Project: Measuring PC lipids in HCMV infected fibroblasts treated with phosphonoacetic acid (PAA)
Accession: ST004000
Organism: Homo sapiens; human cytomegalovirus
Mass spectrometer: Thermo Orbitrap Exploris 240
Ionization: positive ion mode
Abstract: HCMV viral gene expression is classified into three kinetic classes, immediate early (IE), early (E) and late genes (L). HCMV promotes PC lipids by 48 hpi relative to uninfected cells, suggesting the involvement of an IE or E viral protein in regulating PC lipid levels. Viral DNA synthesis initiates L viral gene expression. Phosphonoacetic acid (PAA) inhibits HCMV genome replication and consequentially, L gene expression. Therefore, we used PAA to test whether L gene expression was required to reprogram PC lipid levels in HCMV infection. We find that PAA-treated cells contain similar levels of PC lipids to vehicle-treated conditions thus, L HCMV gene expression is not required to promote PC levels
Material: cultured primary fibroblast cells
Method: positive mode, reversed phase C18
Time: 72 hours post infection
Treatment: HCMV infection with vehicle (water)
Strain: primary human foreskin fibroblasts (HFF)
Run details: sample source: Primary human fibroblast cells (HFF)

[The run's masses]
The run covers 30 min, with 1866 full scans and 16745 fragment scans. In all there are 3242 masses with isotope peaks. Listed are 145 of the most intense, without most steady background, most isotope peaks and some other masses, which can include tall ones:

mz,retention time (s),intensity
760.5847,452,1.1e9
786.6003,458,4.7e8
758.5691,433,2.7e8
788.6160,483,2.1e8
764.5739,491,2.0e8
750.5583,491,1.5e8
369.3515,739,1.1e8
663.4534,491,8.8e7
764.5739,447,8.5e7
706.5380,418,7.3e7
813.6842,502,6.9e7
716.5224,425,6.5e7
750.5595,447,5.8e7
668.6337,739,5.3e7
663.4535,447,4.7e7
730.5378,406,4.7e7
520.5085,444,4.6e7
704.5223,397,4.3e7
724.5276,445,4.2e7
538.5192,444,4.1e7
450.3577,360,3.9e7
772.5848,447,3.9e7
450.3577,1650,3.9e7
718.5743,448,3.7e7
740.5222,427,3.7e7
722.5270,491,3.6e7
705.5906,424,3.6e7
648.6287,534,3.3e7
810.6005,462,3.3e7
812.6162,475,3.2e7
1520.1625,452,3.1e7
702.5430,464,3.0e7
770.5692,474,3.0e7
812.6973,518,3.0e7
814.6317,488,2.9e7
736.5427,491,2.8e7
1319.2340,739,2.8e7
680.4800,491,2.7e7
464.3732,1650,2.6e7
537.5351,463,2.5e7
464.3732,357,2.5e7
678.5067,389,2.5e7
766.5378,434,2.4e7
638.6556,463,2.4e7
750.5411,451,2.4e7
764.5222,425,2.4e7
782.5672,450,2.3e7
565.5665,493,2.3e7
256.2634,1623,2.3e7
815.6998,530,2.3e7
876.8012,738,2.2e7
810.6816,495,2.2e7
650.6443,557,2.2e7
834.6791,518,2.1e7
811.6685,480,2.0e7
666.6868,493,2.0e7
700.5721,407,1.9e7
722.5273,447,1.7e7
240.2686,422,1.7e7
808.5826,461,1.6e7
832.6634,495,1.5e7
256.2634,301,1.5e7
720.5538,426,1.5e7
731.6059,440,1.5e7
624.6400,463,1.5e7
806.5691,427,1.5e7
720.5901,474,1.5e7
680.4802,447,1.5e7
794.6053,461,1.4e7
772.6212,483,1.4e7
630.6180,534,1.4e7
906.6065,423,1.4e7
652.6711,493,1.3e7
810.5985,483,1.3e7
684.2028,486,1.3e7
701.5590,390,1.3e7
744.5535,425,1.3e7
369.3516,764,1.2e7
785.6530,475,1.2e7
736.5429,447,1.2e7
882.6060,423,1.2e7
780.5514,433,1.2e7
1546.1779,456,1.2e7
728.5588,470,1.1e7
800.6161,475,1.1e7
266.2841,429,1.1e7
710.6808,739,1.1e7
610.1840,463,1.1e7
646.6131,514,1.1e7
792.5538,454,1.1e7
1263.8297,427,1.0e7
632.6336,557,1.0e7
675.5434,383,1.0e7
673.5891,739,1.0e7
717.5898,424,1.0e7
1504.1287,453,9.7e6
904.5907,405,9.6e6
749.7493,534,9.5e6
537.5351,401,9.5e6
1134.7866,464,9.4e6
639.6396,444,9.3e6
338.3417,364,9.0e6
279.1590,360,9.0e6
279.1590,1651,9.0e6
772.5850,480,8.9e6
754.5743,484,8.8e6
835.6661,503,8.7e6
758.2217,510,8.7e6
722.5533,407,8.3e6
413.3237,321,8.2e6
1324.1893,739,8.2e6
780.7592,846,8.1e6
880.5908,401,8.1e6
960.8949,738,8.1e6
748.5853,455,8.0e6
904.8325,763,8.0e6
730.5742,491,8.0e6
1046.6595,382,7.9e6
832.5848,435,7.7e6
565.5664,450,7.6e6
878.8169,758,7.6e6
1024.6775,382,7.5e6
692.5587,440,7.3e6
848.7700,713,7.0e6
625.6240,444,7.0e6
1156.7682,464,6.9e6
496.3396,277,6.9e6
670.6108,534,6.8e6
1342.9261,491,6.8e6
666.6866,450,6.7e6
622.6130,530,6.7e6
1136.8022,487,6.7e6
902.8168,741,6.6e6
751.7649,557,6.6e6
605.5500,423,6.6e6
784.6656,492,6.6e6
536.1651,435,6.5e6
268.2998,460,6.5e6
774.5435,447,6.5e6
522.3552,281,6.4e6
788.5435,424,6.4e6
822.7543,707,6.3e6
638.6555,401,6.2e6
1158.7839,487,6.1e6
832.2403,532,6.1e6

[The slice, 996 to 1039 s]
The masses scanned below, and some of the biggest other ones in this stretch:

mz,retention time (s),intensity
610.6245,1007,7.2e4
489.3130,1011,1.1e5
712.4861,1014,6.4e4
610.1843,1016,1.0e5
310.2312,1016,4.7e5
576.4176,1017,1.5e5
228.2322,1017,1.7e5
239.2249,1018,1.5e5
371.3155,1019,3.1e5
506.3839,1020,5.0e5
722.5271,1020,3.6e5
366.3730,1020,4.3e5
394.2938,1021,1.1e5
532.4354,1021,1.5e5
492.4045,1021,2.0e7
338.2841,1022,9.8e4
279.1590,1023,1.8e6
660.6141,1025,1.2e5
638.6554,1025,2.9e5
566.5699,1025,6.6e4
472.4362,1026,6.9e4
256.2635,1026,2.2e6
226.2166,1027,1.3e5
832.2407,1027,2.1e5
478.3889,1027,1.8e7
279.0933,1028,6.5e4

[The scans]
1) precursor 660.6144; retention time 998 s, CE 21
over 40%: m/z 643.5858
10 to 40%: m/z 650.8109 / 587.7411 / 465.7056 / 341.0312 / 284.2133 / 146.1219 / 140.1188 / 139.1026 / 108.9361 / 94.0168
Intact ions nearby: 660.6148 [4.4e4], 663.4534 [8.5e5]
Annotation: Ranked ion formulas (unconfirmed): C39H82NO6+, score 0.38.

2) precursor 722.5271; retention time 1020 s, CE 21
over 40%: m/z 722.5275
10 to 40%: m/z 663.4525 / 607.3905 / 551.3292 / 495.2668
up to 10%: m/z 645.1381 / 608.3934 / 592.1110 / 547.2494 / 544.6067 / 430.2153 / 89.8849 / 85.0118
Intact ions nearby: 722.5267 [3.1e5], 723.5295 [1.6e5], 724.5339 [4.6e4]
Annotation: Mass differences fit C3H9N to 663.4525. Ranked ion formulas (unconfirmed): C45H73NO4P+, score 0.47.

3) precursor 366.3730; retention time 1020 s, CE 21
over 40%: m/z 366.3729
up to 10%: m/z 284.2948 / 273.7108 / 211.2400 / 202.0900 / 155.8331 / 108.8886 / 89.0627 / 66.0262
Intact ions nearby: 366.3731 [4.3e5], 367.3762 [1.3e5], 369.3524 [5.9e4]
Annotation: Ion formula probably C24H48NO+. (p = 0.68).
Peak assignments:
  m/z 284.2948 C18H38NO+ loss of C6H10
  m/z 366.3729 C24H48NO+ (precursor)
Chance of each structure for C24H47NO [M+H]+:
  0.14 N-cyclohexyloctadecanamide, CCCCCCCCCCCCCCCCCC(=O)NC1CCCCC1
  0.86 other

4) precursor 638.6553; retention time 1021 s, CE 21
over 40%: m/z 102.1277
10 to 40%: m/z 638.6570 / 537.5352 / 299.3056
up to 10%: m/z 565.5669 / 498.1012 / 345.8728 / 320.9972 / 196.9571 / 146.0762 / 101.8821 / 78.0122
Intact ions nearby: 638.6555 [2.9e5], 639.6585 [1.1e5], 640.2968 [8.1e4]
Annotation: Ranked ion formulas (unconfirmed): C40H84N3O2+, score 0.32.

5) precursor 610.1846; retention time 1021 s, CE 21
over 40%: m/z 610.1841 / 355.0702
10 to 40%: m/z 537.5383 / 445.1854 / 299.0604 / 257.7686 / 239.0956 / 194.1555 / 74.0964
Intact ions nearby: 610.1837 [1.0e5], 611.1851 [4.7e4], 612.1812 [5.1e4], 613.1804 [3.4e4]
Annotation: Reads as siloxane background ion. This scan alone may not settle the call. (p = 0.93)

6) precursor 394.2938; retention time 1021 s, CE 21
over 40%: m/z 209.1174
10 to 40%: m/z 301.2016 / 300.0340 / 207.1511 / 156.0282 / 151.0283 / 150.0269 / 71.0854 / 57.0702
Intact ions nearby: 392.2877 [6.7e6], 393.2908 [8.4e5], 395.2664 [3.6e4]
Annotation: No confident match or formula.

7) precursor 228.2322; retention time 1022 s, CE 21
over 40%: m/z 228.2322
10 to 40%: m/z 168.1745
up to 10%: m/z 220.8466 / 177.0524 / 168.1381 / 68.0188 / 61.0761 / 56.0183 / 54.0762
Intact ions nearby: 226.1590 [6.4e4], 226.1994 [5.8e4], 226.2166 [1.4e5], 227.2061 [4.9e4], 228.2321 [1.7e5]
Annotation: Ion formula probably C14H30NO+.

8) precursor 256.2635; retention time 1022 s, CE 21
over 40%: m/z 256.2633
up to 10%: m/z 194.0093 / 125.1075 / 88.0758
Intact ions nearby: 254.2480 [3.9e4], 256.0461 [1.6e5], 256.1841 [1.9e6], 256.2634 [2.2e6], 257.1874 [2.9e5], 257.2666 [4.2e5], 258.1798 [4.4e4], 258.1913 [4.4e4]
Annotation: Composition C16H34NO+; not identified further. May be an in-source fragment.

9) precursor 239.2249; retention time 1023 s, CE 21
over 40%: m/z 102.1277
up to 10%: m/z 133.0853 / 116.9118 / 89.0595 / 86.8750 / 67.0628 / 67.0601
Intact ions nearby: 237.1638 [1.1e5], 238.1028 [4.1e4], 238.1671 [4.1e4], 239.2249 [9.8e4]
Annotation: Not annotated.

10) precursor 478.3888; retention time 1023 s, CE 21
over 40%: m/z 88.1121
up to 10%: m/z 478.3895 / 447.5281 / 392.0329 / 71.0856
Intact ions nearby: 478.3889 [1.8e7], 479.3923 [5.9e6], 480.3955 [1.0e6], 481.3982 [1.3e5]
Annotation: Composition C29H52NO4+; not identified further. (p = 0.91).
Peak assignments:
  m/z 71.0856 C5H11+
  m/z 88.1121 C5H14N+
  m/z 478.3895 C29H52NO4+ (precursor)

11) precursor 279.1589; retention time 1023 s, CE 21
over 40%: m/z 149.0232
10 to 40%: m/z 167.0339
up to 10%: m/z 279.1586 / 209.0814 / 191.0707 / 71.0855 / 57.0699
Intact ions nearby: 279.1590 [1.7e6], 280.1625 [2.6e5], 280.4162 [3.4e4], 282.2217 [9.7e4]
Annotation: [M+H]+ of C16H22O4; best candidate, uncertain: MEHP, CCCCC(CC)COC(=O)c1ccccc1C(=O)O. (p = 0.67).
Peak assignments:
  m/z 57.0699 C4H9+
  m/z 71.0855 C5H11+
  m/z 149.0232 C8H5O3+ loss of C8H18O
  m/z 167.0339 C8H7O4+ loss of C8H16
  m/z 279.1586 C16H23O4+ (precursor)
Chance of each structure for C16H22O4 [M+H]+:
  0.67 MEHP, CCCCC(CC)COC(=O)c1ccccc1C(=O)O
  0.04 Octyl hydrogen phthalate, CCCCCCCCOC(=O)c1ccccc1C(=O)O
  0.29 other

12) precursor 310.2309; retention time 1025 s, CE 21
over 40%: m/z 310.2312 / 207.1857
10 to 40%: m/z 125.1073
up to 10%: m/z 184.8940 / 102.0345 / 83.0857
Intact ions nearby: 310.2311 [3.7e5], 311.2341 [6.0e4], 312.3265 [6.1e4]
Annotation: [M+H]+ of C17H31N3S; best candidate, uncertain: N,N'-dicyclohexylthiomorpholine-4-carboximidamide, C1CCC(N=C(NC2CCCCC2)N2CCSCC2)CC1. (p = 0.57).
Peak assignments:
  m/z 125.1073 C7H13N2+ loss of C10H19NS
  m/z 207.1857 C13H23N2+ loss of C4H9NS
  m/z 310.2312 C17H32N3S+ (precursor)
Chance of each structure for C17H31N3S [M+H]+:
  0.57 N,N'-dicyclohexylthiomorpholine-4-carboximidamide, C1CCC(N=C(NC2CCCCC2)N2CCSCC2)CC1
  0.43 other

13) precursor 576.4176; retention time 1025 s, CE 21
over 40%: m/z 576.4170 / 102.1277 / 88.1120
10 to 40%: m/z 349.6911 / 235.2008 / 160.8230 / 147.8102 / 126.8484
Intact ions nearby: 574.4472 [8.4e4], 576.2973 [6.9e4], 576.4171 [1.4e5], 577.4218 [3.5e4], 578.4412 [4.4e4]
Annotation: Not annotated.

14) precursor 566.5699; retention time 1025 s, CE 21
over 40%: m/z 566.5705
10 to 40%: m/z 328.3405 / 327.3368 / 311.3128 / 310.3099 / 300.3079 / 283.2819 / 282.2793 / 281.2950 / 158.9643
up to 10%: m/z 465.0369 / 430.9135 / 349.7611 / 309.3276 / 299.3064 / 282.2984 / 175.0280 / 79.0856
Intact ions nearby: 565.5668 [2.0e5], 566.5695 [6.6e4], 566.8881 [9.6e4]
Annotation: Composition C36H73N2O2+; not identified further. What was isolated is the M+1 isotope of that ion. The spectrum may be mixed.

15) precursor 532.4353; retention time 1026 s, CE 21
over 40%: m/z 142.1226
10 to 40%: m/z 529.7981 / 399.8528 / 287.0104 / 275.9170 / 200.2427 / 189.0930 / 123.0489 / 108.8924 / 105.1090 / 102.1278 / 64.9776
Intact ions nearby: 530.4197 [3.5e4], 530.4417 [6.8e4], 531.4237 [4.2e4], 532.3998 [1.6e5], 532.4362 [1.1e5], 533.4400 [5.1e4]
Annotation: No annotation. The spectrum may be mixed.

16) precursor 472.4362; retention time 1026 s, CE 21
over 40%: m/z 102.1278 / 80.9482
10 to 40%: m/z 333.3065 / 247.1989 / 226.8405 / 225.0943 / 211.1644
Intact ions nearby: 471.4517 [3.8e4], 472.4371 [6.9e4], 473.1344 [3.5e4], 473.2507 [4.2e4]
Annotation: Ion formula probably C28H58NO4+. This scan alone may not settle the call. Much of the strong signal is not assigned to this ion.

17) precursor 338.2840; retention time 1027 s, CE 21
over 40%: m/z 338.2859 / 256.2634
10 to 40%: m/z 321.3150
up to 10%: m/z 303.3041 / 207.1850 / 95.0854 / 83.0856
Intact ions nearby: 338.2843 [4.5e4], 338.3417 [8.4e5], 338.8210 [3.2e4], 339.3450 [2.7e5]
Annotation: Unknown. The spectrum may be mixed.

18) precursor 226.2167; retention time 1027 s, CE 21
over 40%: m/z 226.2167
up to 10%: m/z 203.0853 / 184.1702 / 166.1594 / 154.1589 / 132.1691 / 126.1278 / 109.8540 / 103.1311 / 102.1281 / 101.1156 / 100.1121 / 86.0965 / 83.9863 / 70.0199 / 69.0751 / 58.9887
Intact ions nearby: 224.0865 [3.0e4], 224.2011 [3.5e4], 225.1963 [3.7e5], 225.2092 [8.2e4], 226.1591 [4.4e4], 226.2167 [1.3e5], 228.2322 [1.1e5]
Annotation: Ion formula probably C14H28NO+. This scan alone may not settle the call. (p = 0.82).
Peak assignments:
  m/z 86.0965 C5H12N+ loss of C9H16O
  m/z 100.1121 C6H14N+ loss of C8H14O
  m/z 102.1281 C6H16N+ loss of C8H12O
  m/z 126.1278 C8H16N+ loss of C6H12O
  m/z 154.1589 C10H20N+ loss of C4H8O
  m/z 166.1594 C11H20N+ loss of C3H8O
  m/z 184.1702 C11H22NO+ loss of C3H6
  m/z 226.2167 C14H28NO+ (precursor)

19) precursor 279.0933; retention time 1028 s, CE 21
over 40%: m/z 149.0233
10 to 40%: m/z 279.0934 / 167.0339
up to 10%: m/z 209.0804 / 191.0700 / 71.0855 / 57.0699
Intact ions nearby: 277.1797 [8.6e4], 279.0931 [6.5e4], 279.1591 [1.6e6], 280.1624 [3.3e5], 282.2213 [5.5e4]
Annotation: No confident match or formula. The spectrum may be mixed.

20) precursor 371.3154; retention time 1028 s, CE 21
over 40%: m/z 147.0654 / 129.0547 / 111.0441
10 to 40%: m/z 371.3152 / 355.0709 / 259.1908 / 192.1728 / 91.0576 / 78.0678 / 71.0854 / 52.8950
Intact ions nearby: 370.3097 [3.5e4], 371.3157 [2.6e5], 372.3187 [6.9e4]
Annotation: [M+H]+ of C22H42O4, probably Di(2-ethylhexyl) adipate, CCCCC(CC)COC(=O)CCCCC(=O)OCC(CC)CCCC. (p = 0.88).
Peak assignments:
  m/z 71.0854 C5H11+
  m/z 111.0441 C6H7O2+
  m/z 129.0547 C6H9O3+
  m/z 147.0654 C6H11O4+
  m/z 259.1908 C14H27O4+ (*OC(=O)CCCCC(=O)OCC(CC)CCCC)
  m/z 371.3152 C22H43O4+ (precursor)
Chance of each structure for C22H42O4 [M+H]+:
  0.88 Di(2-ethylhexyl) adipate, CCCCC(CC)COC(=O)CCCCC(=O)OCC(CC)CCCC
  0.03 Dioctyl adipate, CCCCCCCCOC(=O)CCCCC(=O)OCCCCCCCC
  0.09 other

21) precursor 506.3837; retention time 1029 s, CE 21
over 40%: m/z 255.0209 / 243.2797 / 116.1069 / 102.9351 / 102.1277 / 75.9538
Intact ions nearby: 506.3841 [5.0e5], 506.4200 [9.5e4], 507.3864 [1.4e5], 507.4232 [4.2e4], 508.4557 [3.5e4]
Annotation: Ion formula probably C30H52NO5+. This scan alone may not settle the call. Much of the strong signal is not assigned to this ion.

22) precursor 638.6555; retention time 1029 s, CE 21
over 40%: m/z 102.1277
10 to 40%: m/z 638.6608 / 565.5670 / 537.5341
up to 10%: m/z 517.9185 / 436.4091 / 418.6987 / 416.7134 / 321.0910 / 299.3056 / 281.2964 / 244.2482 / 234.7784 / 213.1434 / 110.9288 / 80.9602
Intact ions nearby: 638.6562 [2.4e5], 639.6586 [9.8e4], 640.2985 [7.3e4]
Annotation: Ranked ion formulas (unconfirmed): C40H84N3O2+, score 0.26.

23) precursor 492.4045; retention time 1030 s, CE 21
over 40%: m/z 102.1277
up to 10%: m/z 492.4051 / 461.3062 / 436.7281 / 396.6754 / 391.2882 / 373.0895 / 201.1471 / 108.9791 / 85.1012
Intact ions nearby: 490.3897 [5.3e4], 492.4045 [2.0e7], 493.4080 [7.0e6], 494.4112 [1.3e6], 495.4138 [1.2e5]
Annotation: [M+H]+ of C30H53NO4; best candidate, uncertain: CCCCCCNC(=O)CCC(C)C1CCC2C3C(O)CC4CC(O)CCC4(C)C3CC(O)C12C. (p = 0.51).
Peak assignments:
  m/z 85.1012 C6H13+
  m/z 102.1277 C6H16N+
  m/z 492.4051 C30H54NO4+ (precursor)
Chance of each structure for C30H53NO4 [M+H]+:
  0.51 CCCCCCNC(=O)CCC(C)C1CCC2C3C(O)CC4CC(O)CCC4(C)C3CC(O)C12C
  0.04 CCCCCCNC(=O)CCC(C)C1CCC2C3C(O)C(O)C4CC(O)CCC4(C)C3CCC12C (in silico)
  0.45 other

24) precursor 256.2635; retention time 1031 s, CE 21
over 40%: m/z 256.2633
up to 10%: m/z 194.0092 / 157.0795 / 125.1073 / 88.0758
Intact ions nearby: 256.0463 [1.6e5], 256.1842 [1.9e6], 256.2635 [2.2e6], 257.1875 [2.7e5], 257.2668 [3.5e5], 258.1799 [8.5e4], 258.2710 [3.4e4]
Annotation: Composition C16H34NO+; not identified further. May be an in-source fragment.

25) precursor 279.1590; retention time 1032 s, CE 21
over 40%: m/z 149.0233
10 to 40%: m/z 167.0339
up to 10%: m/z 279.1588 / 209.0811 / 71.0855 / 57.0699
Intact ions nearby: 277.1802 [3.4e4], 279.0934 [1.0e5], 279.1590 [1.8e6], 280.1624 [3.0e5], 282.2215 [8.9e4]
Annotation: [M+H]+ of C16H22O4; best candidate, uncertain: MEHP, CCCCC(CC)COC(=O)c1ccccc1C(=O)O. (p = 0.67).
Peak assignments:
  m/z 57.0699 C4H9+
  m/z 71.0855 C5H11+
  m/z 149.0233 C8H5O3+ loss of C8H18O
  m/z 167.0339 C8H7O4+ loss of C8H16
  m/z 279.1588 C16H23O4+ (precursor)
Chance of each structure for C16H22O4 [M+H]+:
  0.67 MEHP, CCCCC(CC)COC(=O)c1ccccc1C(=O)O
  0.04 Octyl hydrogen phthalate, CCCCCCCCOC(=O)c1ccccc1C(=O)O
  0.29 other

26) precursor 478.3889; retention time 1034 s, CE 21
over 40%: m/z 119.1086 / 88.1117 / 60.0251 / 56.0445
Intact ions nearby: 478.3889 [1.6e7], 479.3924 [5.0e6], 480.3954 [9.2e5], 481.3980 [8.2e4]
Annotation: Ion formula probably C29H52NO4+. Much of the strong signal is not assigned to this ion.

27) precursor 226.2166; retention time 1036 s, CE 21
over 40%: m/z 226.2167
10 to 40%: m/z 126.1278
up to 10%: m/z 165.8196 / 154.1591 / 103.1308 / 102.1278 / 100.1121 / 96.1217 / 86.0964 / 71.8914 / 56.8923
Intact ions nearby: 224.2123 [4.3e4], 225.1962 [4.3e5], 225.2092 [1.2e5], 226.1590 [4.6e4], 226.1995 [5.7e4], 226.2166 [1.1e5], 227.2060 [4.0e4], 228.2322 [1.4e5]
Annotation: Ion formula probably C14H28NO+. (p = 0.84).
Peak assignments:
  m/z 86.0964 C5H12N+ loss of C9H16O
  m/z 100.1121 C6H14N+ loss of C8H14O
  m/z 102.1278 C6H16N+ loss of C8H12O
  m/z 126.1278 C8H16N+ loss of C6H12O
  m/z 154.1591 C10H20N+ loss of C4H8O
  m/z 226.2167 C14H28NO+ (precursor)

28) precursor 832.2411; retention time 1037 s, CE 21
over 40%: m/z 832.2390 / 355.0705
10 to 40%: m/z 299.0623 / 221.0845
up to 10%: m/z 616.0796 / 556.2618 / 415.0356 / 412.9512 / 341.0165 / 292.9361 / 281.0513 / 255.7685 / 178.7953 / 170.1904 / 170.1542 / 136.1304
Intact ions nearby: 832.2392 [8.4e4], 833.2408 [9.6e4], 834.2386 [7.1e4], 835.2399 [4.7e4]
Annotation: No confident match or formula.

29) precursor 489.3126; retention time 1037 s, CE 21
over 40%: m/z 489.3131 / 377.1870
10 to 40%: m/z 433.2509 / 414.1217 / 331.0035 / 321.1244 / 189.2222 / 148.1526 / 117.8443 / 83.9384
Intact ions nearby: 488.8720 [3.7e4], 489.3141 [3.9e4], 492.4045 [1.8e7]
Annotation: Mass differences fit C4H8 to 433.2509. Ranked ion formulas (unconfirmed): C29H46O4P+, score 0.27.

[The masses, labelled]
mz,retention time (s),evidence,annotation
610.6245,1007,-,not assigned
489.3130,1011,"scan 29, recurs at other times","not assigned (perhaps background, or a peak's tail)"
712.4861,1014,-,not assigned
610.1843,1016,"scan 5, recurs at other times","probably a siloxane background ion (perhaps background, or a peak's tail)"
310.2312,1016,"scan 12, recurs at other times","tentatively N,N'-dicyclohexylthiomorpholine-4-carboximidamide, C17H31N3S [M+H]+ (perhaps background, or a peak's tail)"
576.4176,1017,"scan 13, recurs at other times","not assigned (perhaps background, or a peak's tail)"
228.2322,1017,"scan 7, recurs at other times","tentatively C14H30NO+ (perhaps background, or a peak's tail)"
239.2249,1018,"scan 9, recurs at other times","not assigned (perhaps background, or a peak's tail)"
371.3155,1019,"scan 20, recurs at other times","likely Di(2-ethylhexyl) adipate, C22H42O4 [M+H]+, usually a lab contaminant (perhaps background, or a peak's tail)"
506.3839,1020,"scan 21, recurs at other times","tentatively C30H52NO5+ (the spectrum may be mixed) (perhaps background, or a peak's tail)"
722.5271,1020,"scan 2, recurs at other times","not assigned (perhaps background, or a peak's tail)"
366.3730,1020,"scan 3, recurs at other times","tentatively C24H48NO+ (perhaps background, or a peak's tail)"
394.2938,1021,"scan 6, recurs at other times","not assigned (perhaps background, or a peak's tail)"
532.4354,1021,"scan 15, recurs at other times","not assigned (perhaps background, or a peak's tail)"
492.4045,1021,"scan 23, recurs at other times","tentatively CCCCCCNC(=O)CCC(C)C1CCC2C3C(O)CC4CC(O)CCC4(C)C3CC(O)C12C, C30H53NO4 [M+H]+ (perhaps background, or a peak's tail)"
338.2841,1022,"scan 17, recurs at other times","not assigned (perhaps background, or a peak's tail)"
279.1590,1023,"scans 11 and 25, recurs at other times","tentatively MEHP, C16H22O4 [M+H]+, usually a lab contaminant (perhaps background, or a peak's tail)"
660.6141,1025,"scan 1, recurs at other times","not assigned (perhaps background, or a peak's tail)"
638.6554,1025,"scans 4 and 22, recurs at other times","not assigned (perhaps background, or a peak's tail)"
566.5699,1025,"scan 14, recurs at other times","perhaps an isotope peak of C36H73N2O2+ (perhaps background, or a peak's tail)"
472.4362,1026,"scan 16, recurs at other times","tentatively C28H58NO4+ (the spectrum may be mixed) (perhaps background, or a peak's tail)"
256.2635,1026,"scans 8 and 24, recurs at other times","probably C16H34NO+ (perhaps background, or a peak's tail)"
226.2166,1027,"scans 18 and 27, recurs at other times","tentatively C14H28NO+ (perhaps background, or a peak's tail)"
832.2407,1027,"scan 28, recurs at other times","not assigned (perhaps background, or a peak's tail)"
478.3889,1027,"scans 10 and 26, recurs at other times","C29H52NO4+ (perhaps background, or a peak's tail)"
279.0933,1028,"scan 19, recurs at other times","not assigned (perhaps background, or a peak's tail)"